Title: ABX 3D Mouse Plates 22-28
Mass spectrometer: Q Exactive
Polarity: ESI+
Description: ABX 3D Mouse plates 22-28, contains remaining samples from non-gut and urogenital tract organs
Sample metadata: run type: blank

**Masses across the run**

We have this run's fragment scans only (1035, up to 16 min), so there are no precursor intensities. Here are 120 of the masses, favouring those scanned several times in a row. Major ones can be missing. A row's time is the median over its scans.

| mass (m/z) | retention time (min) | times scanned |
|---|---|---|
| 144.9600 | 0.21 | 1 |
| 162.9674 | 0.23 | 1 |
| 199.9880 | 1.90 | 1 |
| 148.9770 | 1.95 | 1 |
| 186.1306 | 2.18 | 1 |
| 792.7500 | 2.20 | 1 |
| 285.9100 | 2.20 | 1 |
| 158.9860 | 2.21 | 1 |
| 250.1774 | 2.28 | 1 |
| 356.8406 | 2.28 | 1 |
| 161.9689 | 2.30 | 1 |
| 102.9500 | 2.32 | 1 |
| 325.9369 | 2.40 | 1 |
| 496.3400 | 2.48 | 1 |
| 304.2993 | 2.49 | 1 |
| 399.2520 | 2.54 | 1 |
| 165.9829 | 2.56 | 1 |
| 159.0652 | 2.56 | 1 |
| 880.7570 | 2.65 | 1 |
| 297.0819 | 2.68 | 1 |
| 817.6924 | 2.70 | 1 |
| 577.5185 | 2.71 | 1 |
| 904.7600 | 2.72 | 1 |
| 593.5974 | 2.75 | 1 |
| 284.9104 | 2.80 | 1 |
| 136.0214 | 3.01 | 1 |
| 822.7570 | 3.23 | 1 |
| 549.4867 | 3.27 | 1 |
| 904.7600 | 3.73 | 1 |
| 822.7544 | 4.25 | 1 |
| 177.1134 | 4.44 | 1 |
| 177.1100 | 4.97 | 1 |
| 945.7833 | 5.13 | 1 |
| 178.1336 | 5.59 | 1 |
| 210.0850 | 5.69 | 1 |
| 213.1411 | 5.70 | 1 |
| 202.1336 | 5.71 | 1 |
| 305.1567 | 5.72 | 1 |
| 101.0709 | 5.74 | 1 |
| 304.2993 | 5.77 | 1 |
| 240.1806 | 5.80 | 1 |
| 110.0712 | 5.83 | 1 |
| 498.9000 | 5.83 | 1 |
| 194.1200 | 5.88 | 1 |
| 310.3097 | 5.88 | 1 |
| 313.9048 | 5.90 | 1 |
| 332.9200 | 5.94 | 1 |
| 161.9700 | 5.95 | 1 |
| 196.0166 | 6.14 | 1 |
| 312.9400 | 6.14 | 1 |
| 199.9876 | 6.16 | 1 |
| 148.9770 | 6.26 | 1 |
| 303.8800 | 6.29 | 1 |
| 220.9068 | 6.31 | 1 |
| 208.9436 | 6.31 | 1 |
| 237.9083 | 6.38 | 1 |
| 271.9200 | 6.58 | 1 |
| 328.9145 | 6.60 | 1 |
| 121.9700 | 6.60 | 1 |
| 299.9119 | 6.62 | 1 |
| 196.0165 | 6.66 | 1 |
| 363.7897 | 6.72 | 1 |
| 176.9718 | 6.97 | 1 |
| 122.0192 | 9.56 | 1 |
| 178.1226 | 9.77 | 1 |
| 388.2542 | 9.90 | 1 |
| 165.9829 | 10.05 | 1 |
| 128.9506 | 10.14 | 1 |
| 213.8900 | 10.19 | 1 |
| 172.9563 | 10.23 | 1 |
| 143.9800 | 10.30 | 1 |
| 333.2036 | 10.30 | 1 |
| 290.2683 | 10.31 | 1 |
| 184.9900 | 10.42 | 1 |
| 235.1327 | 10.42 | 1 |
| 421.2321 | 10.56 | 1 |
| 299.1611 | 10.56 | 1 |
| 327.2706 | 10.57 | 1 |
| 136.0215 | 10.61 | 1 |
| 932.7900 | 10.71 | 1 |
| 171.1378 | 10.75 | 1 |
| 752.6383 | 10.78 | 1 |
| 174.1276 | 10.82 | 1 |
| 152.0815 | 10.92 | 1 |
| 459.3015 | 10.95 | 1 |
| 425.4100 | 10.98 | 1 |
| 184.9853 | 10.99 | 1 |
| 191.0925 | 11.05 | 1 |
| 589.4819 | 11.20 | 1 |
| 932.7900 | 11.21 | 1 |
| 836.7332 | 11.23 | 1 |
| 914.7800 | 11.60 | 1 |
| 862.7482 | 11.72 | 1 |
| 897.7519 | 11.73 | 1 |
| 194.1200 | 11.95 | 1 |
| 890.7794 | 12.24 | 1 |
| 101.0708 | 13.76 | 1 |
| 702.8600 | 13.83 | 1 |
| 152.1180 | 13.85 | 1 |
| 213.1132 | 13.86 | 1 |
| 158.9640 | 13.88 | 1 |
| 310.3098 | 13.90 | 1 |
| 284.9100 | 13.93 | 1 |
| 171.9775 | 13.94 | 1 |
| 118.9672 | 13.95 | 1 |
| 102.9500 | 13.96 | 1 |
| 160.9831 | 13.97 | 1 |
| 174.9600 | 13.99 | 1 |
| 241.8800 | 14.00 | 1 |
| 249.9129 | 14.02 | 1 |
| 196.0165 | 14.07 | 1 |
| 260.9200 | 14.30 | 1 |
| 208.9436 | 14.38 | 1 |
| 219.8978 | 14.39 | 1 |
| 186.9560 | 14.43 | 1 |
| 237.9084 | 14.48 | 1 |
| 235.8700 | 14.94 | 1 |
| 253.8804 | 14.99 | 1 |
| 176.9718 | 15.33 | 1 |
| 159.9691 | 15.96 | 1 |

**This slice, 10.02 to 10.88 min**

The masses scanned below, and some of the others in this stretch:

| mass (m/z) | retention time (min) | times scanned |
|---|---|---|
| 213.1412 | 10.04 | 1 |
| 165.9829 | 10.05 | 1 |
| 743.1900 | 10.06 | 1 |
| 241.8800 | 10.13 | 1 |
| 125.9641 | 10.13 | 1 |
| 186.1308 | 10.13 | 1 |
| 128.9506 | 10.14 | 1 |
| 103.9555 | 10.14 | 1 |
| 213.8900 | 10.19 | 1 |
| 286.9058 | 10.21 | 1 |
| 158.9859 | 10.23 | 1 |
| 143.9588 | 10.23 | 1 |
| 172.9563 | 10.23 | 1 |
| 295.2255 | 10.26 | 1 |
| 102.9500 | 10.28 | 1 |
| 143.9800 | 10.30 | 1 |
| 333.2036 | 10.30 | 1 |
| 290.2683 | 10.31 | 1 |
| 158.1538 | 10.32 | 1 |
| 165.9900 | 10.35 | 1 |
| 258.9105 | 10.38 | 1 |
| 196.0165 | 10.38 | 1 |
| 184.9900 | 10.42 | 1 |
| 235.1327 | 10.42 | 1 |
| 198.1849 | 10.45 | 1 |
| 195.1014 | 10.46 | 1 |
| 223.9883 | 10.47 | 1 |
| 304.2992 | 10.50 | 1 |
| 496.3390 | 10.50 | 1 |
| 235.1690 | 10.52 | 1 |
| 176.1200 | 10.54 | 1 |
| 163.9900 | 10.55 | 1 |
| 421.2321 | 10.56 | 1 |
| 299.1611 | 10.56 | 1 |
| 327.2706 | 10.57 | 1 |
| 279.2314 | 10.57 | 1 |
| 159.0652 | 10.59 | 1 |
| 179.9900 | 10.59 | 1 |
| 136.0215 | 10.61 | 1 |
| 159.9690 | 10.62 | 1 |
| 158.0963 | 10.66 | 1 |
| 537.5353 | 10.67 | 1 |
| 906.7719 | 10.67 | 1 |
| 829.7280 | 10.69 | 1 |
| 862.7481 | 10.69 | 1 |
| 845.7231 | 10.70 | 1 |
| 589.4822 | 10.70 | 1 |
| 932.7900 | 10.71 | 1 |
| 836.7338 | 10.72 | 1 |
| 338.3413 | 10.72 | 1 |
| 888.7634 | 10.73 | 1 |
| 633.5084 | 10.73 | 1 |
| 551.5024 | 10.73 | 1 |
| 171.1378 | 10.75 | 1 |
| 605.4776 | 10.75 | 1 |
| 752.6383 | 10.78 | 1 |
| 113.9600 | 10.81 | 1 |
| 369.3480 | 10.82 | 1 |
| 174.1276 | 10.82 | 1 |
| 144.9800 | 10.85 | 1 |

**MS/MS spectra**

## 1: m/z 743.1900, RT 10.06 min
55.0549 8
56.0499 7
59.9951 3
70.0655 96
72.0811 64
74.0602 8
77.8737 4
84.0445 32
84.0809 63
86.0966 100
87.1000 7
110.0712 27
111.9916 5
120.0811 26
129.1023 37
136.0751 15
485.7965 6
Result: By mass alone: 129.1023 C6H13N2O+, 120.0811 C8H10N+, 110.0712 C5H8N3+, 86.0966 C5H12N+, 84.0809 C5H10N+, 84.0445 C4H6NO+, 74.0602 C3H8NO+, 72.0811 C4H10N+, 70.0655 C4H8N+, 56.0499 C3H6N+, 55.0549 C4H7+.

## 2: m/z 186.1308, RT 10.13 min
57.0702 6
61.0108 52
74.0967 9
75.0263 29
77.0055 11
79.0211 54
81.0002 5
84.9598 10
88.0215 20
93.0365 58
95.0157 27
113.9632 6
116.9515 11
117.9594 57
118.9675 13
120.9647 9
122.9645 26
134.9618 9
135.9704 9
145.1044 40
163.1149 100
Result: By mass alone: 74.0967 C4H12N+, 57.0702 C4H9+.

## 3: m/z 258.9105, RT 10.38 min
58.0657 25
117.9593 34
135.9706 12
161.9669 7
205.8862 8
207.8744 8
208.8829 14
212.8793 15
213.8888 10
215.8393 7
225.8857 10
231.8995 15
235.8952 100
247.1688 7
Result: Likely inorganic or metal-containing ion.

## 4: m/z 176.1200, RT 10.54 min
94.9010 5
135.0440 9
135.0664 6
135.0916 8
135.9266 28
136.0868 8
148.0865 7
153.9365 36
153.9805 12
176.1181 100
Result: By mass alone: 136.0868 C7H10N3+, 135.0916 C8H11N2+.

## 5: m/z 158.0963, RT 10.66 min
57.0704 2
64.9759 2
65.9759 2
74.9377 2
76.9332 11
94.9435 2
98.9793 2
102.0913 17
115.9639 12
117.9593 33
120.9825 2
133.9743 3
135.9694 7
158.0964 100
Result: Likely inorganic or metal-containing ion.

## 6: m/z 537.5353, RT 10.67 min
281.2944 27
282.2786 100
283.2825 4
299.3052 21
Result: [M+H]+ of C34H68N2O2; a weak lead is N-[2-(hexadecanoylamino)ethyl]hexadecanamide, CCCCCCCCCCCCCCCC(=O)NCCNC(=O)CCCCCCCCCCCCCCC or something close to it. Likely class: Fatty Acyls.
Ranked candidates for C34H68N2O2 [M+H]+:
  N-[2-(hexadecanoylamino)ethyl]hexadecanamide, CCCCCCCCCCCCCCCC(=O)NCCNC(=O)CCCCCCCCCCCCCCC 42%
  other 58%
Peak formulas, by exact mass:
  299.3052: C18H39N2O+
  282.2786: C18H36NO+
  281.2944: C18H37N2+

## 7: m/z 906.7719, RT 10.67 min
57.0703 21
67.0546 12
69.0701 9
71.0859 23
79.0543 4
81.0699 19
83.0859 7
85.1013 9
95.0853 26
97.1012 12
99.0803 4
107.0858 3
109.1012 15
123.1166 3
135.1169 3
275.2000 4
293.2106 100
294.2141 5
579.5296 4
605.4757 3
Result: Tentative composition C55H104NO8+.
Peak formulas, by exact mass:
  293.2106: C18H29O3+
  109.1012: C8H13+
  99.0803: C6H11O+
  97.1012: C7H13+
  95.0853: C7H11+
  85.1013: C6H13+
  83.0859: C6H11+
  81.0699: C6H9+
  79.0543: C6H7+
  71.0859: C5H11+
  69.0701: C5H9+
  67.0546: C5H7+
  57.0703: C4H9+

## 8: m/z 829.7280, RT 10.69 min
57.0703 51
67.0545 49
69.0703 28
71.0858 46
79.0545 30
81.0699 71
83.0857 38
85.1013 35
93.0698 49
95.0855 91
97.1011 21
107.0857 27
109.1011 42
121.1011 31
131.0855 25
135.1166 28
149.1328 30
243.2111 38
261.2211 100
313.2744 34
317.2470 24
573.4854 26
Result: Likely formula C53H96O6 ([M+H]+, ion C53H97O6+). Likely class: Glycerolipids.
Peak formulas, by exact mass:
  573.4854: C37H65O4+
  317.2470: C21H33O2+
  313.2744: C19H37O3+
  261.2211: C18H29O+
  243.2111: C18H27+
  149.1328: C11H17+
  135.1166: C10H15+
  131.0855: C10H11+
  121.1011: C9H13+
  109.1011: C8H13+
  107.0857: C8H11+
  97.1011: C7H13+
  95.0855: C7H11+
  93.0698: C7H9+
  85.1013: C6H13+
  83.0857: C6H11+
  81.0699: C6H9+
  79.0545: C6H7+
  71.0858: C5H11+
  69.0703: C5H9+
  67.0545: C5H7+
  57.0703: C4H9+

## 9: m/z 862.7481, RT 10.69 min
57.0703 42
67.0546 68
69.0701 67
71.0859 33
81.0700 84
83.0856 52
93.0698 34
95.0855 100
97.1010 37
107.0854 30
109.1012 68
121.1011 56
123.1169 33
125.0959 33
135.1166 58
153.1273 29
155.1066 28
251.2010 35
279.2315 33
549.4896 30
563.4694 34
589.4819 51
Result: Likely formula C53H96O7 ([M+NH4]+, ion C53H100NO7+).
Peak formulas, by exact mass:
  589.4819: C37H65O5+
  563.4694: C35H63O5+
  549.4896: C35H65O4+
  279.2315: C18H31O2+
  251.2010: C16H27O2+
  155.1066: C9H15O2+
  153.1273: C10H17O+
  135.1166: C10H15+
  125.0959: C8H13O+
  123.1169: C9H15+
  121.1011: C9H13+
  109.1012: C8H13+
  107.0854: C8H11+
  97.1010: C7H13+
  95.0855: C7H11+
  93.0698: C7H9+
  83.0856: C6H11+
  81.0700: C6H9+
  71.0859: C5H11+
  69.0701: C5H9+
  67.0546: C5H7+
  57.0703: C4H9+

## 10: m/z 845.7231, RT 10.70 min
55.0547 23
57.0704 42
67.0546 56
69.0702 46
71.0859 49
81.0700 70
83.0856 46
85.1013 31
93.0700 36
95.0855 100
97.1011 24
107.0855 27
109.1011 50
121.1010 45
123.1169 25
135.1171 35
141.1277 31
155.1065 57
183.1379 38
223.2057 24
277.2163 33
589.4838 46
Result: Tentative composition C53H97O7+.
Peak formulas, by exact mass:
  589.4838: C37H65O5+
  277.2163: C18H29O2+
  223.2057: C15H27O+
  183.1379: C11H19O2+
  155.1065: C9H15O2+
  141.1277: C9H17O+
  135.1171: C10H15+
  123.1169: C9H15+
  121.1010: C9H13+
  109.1011: C8H13+
  107.0855: C8H11+
  97.1011: C7H13+
  95.0855: C7H11+
  93.0700: C7H9+
  85.1013: C6H13+
  83.0856: C6H11+
  81.0700: C6H9+
  71.0859: C5H11+
  69.0702: C5H9+
  67.0546: C5H7+
  57.0704: C4H9+
  55.0547: C4H7+

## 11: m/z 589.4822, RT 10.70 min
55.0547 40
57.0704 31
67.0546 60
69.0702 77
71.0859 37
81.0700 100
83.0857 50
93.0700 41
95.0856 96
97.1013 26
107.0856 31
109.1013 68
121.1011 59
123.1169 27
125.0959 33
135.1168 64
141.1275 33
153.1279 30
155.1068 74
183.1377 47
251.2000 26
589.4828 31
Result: Formula candidates: C37H65O5+, score 0.89. Top candidate: [M+H]+ of C37H64O5. If C37H65O5+: assigned product ions: 251.2000 C16H27O2+, 183.1377 C11H19O2+, 155.1068 C9H15O2+, 153.1279 C10H17O+, 141.1275 C9H17O+, 135.1168 C10H15+, 125.0959 C8H13O+, 123.1169 C9H15+, 121.1011 C9H13+, 109.1013 C8H13+, 107.0856 C8H11+, 97.1013 C7H13+, 95.0856 C7H11+, 93.0700 C7H9+, 83.0857 C6H11+, 81.0700 C6H9+, 71.0859 C5H11+, 69.0702 C5H9+, 67.0546 C5H7+, 57.0704 C4H9+, 55.0547 C4H7+.

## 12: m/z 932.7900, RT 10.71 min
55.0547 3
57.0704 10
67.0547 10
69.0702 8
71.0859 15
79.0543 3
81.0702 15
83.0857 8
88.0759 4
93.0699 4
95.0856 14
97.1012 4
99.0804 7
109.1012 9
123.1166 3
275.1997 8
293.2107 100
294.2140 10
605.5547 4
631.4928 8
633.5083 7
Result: Tentative composition C57H106NO8+.
Peak formulas, by exact mass:
  633.5083: C39H69O6+
  631.4928: C39H67O6+
  293.2107: C18H29O3+
  275.1997: C18H27O2+
  109.1012: C8H13+
  99.0804: C6H11O+
  97.1012: C7H13+
  95.0856: C7H11+
  83.0857: C6H11+
  81.0702: C6H9+
  71.0859: C5H11+
  69.0702: C5H9+
  67.0547: C5H7+
  57.0704: C4H9+

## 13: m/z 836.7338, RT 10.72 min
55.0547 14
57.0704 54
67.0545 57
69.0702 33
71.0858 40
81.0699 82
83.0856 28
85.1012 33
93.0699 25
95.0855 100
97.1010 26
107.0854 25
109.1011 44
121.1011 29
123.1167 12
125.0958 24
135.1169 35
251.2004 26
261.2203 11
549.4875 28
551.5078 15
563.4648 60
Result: Tentative composition C51H98NO7+.
Peak formulas, by exact mass:
  563.4648: C35H63O5+
  549.4875: C35H65O4+
  261.2203: C18H29O+
  251.2004: C16H27O2+
  135.1169: C10H15+
  125.0958: C8H13O+
  123.1167: C9H15+
  121.1011: C9H13+
  109.1011: C8H13+
  107.0854: C8H11+
  97.1010: C7H13+
  95.0855: C7H11+
  93.0699: C7H9+
  85.1012: C6H13+
  83.0856: C6H11+
  81.0699: C6H9+
  71.0858: C5H11+
  69.0702: C5H9+
  67.0545: C5H7+
  57.0704: C4H9+
  55.0547: C4H7+

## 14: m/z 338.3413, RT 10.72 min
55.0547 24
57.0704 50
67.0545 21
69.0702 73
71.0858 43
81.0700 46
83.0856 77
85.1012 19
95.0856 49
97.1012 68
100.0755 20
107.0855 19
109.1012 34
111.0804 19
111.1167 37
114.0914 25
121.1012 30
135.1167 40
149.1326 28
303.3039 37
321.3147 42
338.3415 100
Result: Likely formula C22H43NO ([M+H]+, ion C22H44NO+). Likely class: Fatty Acyls.
Peak formulas, by exact mass:
  338.3415: precursor
  321.3147: C22H41O+ (NH3 lost)
  303.3039: C22H39+ (H2O + NH3 lost)
  149.1326: C11H17+
  135.1167: C10H15+
  121.1012: C9H13+
  114.0914: C6H12NO+
  111.1167: C8H15+
  111.0804: C7H11O+
  109.1012: C8H13+
  107.0855: C8H11+
  100.0755: C5H10NO+
  97.1012: C7H13+
  95.0856: C7H11+
  85.1012: C6H13+
  83.0856: C6H11+
  81.0700: C6H9+
  71.0858: C5H11+
  69.0702: C5H9+
  67.0545: C5H7+
  57.0704: C4H9+
  55.0547: C4H7+

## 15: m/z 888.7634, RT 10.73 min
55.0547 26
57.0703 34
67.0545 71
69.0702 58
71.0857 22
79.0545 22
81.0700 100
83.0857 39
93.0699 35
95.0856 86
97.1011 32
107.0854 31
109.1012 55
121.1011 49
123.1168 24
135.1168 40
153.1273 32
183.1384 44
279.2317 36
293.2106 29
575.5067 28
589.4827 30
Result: By mass alone: 153.1273 C10H17O+, 135.1168 C10H15+, 123.1168 C9H15+, 121.1011 C9H13+, 109.1012 C8H13+, 107.0854 C8H11+, 97.1011 C7H13+, 95.0856 C7H11+, 93.0699 C7H9+, 83.0857 C6H11+, 81.0700 C6H9+, 79.0545 C6H7+, 71.0857 C5H11+, 69.0702 C5H9+, 67.0545 C5H7+, 57.0703 C4H9+, 55.0547 C4H7+.

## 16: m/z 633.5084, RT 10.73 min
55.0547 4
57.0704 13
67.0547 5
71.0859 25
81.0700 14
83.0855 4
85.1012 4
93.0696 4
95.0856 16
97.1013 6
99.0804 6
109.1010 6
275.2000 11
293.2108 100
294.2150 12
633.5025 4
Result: Formula candidates: C39H69O6+, score 0.89. Top candidate: [M+H]+ of C39H68O6. If C39H69O6+: fragments: 293.2108 C18H29O3+, 275.2000 C18H27O2+, 109.1010 C8H13+, 99.0804 C6H11O+, 97.1013 C7H13+, 95.0856 C7H11+, 85.1012 C6H13+, 83.0855 C6H11+, 81.0700 C6H9+, 71.0859 C5H11+, 67.0547 C5H7+, 57.0704 C4H9+.

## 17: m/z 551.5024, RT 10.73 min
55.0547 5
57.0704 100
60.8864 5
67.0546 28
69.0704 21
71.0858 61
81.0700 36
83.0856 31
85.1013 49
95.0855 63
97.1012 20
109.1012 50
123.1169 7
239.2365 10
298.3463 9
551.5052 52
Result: Composition C35H67O4+; not identified further. Likely class: Glycerolipids.
Peak formulas, by exact mass:
  551.5052: precursor
  239.2365: C16H31O+
  123.1169: C9H15+
  109.1012: C8H13+
  97.1012: C7H13+
  95.0855: C7H11+
  85.1013: C6H13+
  83.0856: C6H11+
  81.0700: C6H9+
  71.0858: C5H11+
  69.0704: C5H9+
  67.0546: C5H7+
  57.0704: C4H9+
  55.0547: C4H7+

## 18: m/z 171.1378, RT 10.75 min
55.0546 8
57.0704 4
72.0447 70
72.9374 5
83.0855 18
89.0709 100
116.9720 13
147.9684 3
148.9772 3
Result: Likely formula C10H18O2 ([M+H]+, ion C10H19O2+). Much of the strong signal is not assigned to this ion.

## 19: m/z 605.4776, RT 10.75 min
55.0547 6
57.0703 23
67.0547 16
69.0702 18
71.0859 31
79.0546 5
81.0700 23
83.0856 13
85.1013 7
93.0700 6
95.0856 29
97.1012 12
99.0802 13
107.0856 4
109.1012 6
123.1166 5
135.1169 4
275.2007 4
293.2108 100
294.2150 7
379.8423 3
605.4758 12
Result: Tentative composition C37H65O6+.
Peak formulas, by exact mass:
  605.4758: precursor
  293.2108: C18H29O3+
  275.2007: C18H27O2+
  135.1169: C10H15+
  123.1166: C9H15+
  109.1012: C8H13+
  99.0802: C6H11O+
  97.1012: C7H13+
  95.0856: C7H11+
  93.0700: C7H9+
  85.1013: C6H13+
  83.0856: C6H11+
  81.0700: C6H9+
  79.0546: C6H7+
  71.0859: C5H11+
  69.0702: C5H9+
  67.0547: C5H7+
  57.0703: C4H9+
  55.0547: C4H7+

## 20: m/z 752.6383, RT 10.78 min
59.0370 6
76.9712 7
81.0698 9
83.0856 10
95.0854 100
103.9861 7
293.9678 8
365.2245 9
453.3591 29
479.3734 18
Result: Tentative composition C45H86NO7+.
Peak formulas, by exact mass:
  479.3734: C29H51O5+
  453.3591: C27H49O5+
  95.0854: C7H11+
  83.0856: C6H11+
  81.0698: C6H9+

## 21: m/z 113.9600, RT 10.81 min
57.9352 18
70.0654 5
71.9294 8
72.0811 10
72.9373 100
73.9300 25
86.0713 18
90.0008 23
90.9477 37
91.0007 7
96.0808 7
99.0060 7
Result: Likely inorganic or metal-containing ion. A better scan would help confirm this.

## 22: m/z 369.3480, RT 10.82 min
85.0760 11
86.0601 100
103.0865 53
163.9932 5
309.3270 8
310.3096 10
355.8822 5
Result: Likely formula C22H44N2O2 ([M+H]+, ion C22H45N2O2+).
Ranked candidates for C22H44N2O2 [M+H]+:
  CCCCCCCCCCCCCCCCCC(=O)NCCNC(C)=O (in silico) 17%
  other 83%
Peak formulas, by exact mass:
  310.3096: C20H40NO+ (C2H5NO lost)
  309.3270: C20H41N2+ (C2H4O2 lost)
  103.0865: C4H11N2O+
  86.0601: C4H8NO+
  85.0760: C4H9N2+

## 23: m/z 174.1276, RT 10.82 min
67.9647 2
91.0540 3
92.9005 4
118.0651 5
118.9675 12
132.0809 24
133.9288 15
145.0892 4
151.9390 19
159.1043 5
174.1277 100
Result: Composition C12H16N+; not identified further. A better scan would help confirm this.

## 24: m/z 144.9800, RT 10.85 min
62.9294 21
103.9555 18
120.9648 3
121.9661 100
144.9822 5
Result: Likely inorganic or metal-containing ion. A better scan would help confirm this.

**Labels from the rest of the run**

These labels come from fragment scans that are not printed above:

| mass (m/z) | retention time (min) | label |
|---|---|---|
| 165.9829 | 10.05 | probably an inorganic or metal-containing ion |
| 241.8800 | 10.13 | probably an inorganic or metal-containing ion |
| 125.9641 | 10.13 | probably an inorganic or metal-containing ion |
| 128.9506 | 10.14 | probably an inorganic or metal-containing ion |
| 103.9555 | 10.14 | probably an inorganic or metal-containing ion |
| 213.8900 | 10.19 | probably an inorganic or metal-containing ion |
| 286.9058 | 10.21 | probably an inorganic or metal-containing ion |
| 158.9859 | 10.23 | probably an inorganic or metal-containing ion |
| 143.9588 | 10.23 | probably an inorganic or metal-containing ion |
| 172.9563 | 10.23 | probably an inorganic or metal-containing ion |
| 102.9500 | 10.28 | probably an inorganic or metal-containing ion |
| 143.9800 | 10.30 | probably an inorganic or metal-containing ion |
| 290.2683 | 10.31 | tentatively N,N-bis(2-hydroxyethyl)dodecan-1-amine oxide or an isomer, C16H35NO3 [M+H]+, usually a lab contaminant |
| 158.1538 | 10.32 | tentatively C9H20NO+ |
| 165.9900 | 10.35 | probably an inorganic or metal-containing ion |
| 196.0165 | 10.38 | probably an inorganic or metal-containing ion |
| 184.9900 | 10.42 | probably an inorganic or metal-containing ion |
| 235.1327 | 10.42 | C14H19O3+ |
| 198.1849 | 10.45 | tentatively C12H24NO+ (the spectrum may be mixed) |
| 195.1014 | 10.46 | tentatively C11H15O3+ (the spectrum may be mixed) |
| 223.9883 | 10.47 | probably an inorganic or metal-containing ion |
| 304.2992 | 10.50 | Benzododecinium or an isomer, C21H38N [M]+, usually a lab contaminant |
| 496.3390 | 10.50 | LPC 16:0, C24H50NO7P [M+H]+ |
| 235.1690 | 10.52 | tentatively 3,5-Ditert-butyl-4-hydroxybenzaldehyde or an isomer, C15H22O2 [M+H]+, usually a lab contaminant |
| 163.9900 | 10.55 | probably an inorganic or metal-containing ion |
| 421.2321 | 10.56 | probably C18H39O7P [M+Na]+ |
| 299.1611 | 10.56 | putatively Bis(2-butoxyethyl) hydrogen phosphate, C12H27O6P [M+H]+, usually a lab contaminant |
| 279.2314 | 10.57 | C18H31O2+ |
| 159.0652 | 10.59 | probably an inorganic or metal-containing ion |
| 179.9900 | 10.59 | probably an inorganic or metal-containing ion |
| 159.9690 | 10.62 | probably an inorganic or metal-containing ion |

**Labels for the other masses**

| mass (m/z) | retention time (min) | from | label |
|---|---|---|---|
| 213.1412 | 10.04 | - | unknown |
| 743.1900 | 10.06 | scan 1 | unknown |
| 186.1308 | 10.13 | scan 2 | unknown |
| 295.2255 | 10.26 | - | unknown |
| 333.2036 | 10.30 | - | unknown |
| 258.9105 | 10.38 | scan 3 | probably an inorganic or metal-containing ion |
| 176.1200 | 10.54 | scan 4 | unknown |
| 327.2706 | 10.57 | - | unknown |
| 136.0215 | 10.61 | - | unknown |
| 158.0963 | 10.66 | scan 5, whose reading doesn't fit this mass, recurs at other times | unknown (perhaps background, or a peak's tail) |
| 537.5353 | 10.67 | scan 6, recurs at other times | tentatively N-[2-(hexadecanoylamino)ethyl]hexadecanamide or an isomer, C34H68N2O2 [M+H]+, usually a lab contaminant (perhaps background, or a peak's tail) |
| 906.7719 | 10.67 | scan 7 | tentatively C55H104NO8+ |
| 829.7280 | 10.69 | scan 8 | probably C53H96O6 [M+H]+ |
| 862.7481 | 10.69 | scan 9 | probably C53H96O7 [M+NH4]+ |
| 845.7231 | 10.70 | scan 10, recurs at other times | tentatively C53H97O7+ (perhaps background, or a peak's tail) |
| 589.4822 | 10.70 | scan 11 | unknown |
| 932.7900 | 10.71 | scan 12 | tentatively C57H106NO8+ |
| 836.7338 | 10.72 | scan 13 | tentatively C51H98NO7+ |
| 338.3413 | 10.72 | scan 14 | probably C22H43NO [M+H]+ |
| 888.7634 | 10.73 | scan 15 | unknown |
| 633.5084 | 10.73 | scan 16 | unknown |
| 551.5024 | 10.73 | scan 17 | C35H67O4+ |
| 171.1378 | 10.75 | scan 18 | probably C10H18O2 [M+H]+ (the spectrum may be mixed) |
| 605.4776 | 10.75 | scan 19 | tentatively C37H65O6+ |
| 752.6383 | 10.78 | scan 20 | tentatively C45H86NO7+ |
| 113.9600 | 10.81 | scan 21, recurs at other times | probably an inorganic or metal-containing ion (perhaps background, or a peak's tail) |
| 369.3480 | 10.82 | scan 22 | probably C22H44N2O2 [M+H]+ |
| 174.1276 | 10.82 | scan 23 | probably C12H16N+ |
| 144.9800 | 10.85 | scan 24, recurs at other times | probably an inorganic or metal-containing ion (perhaps background, or a peak's tail) |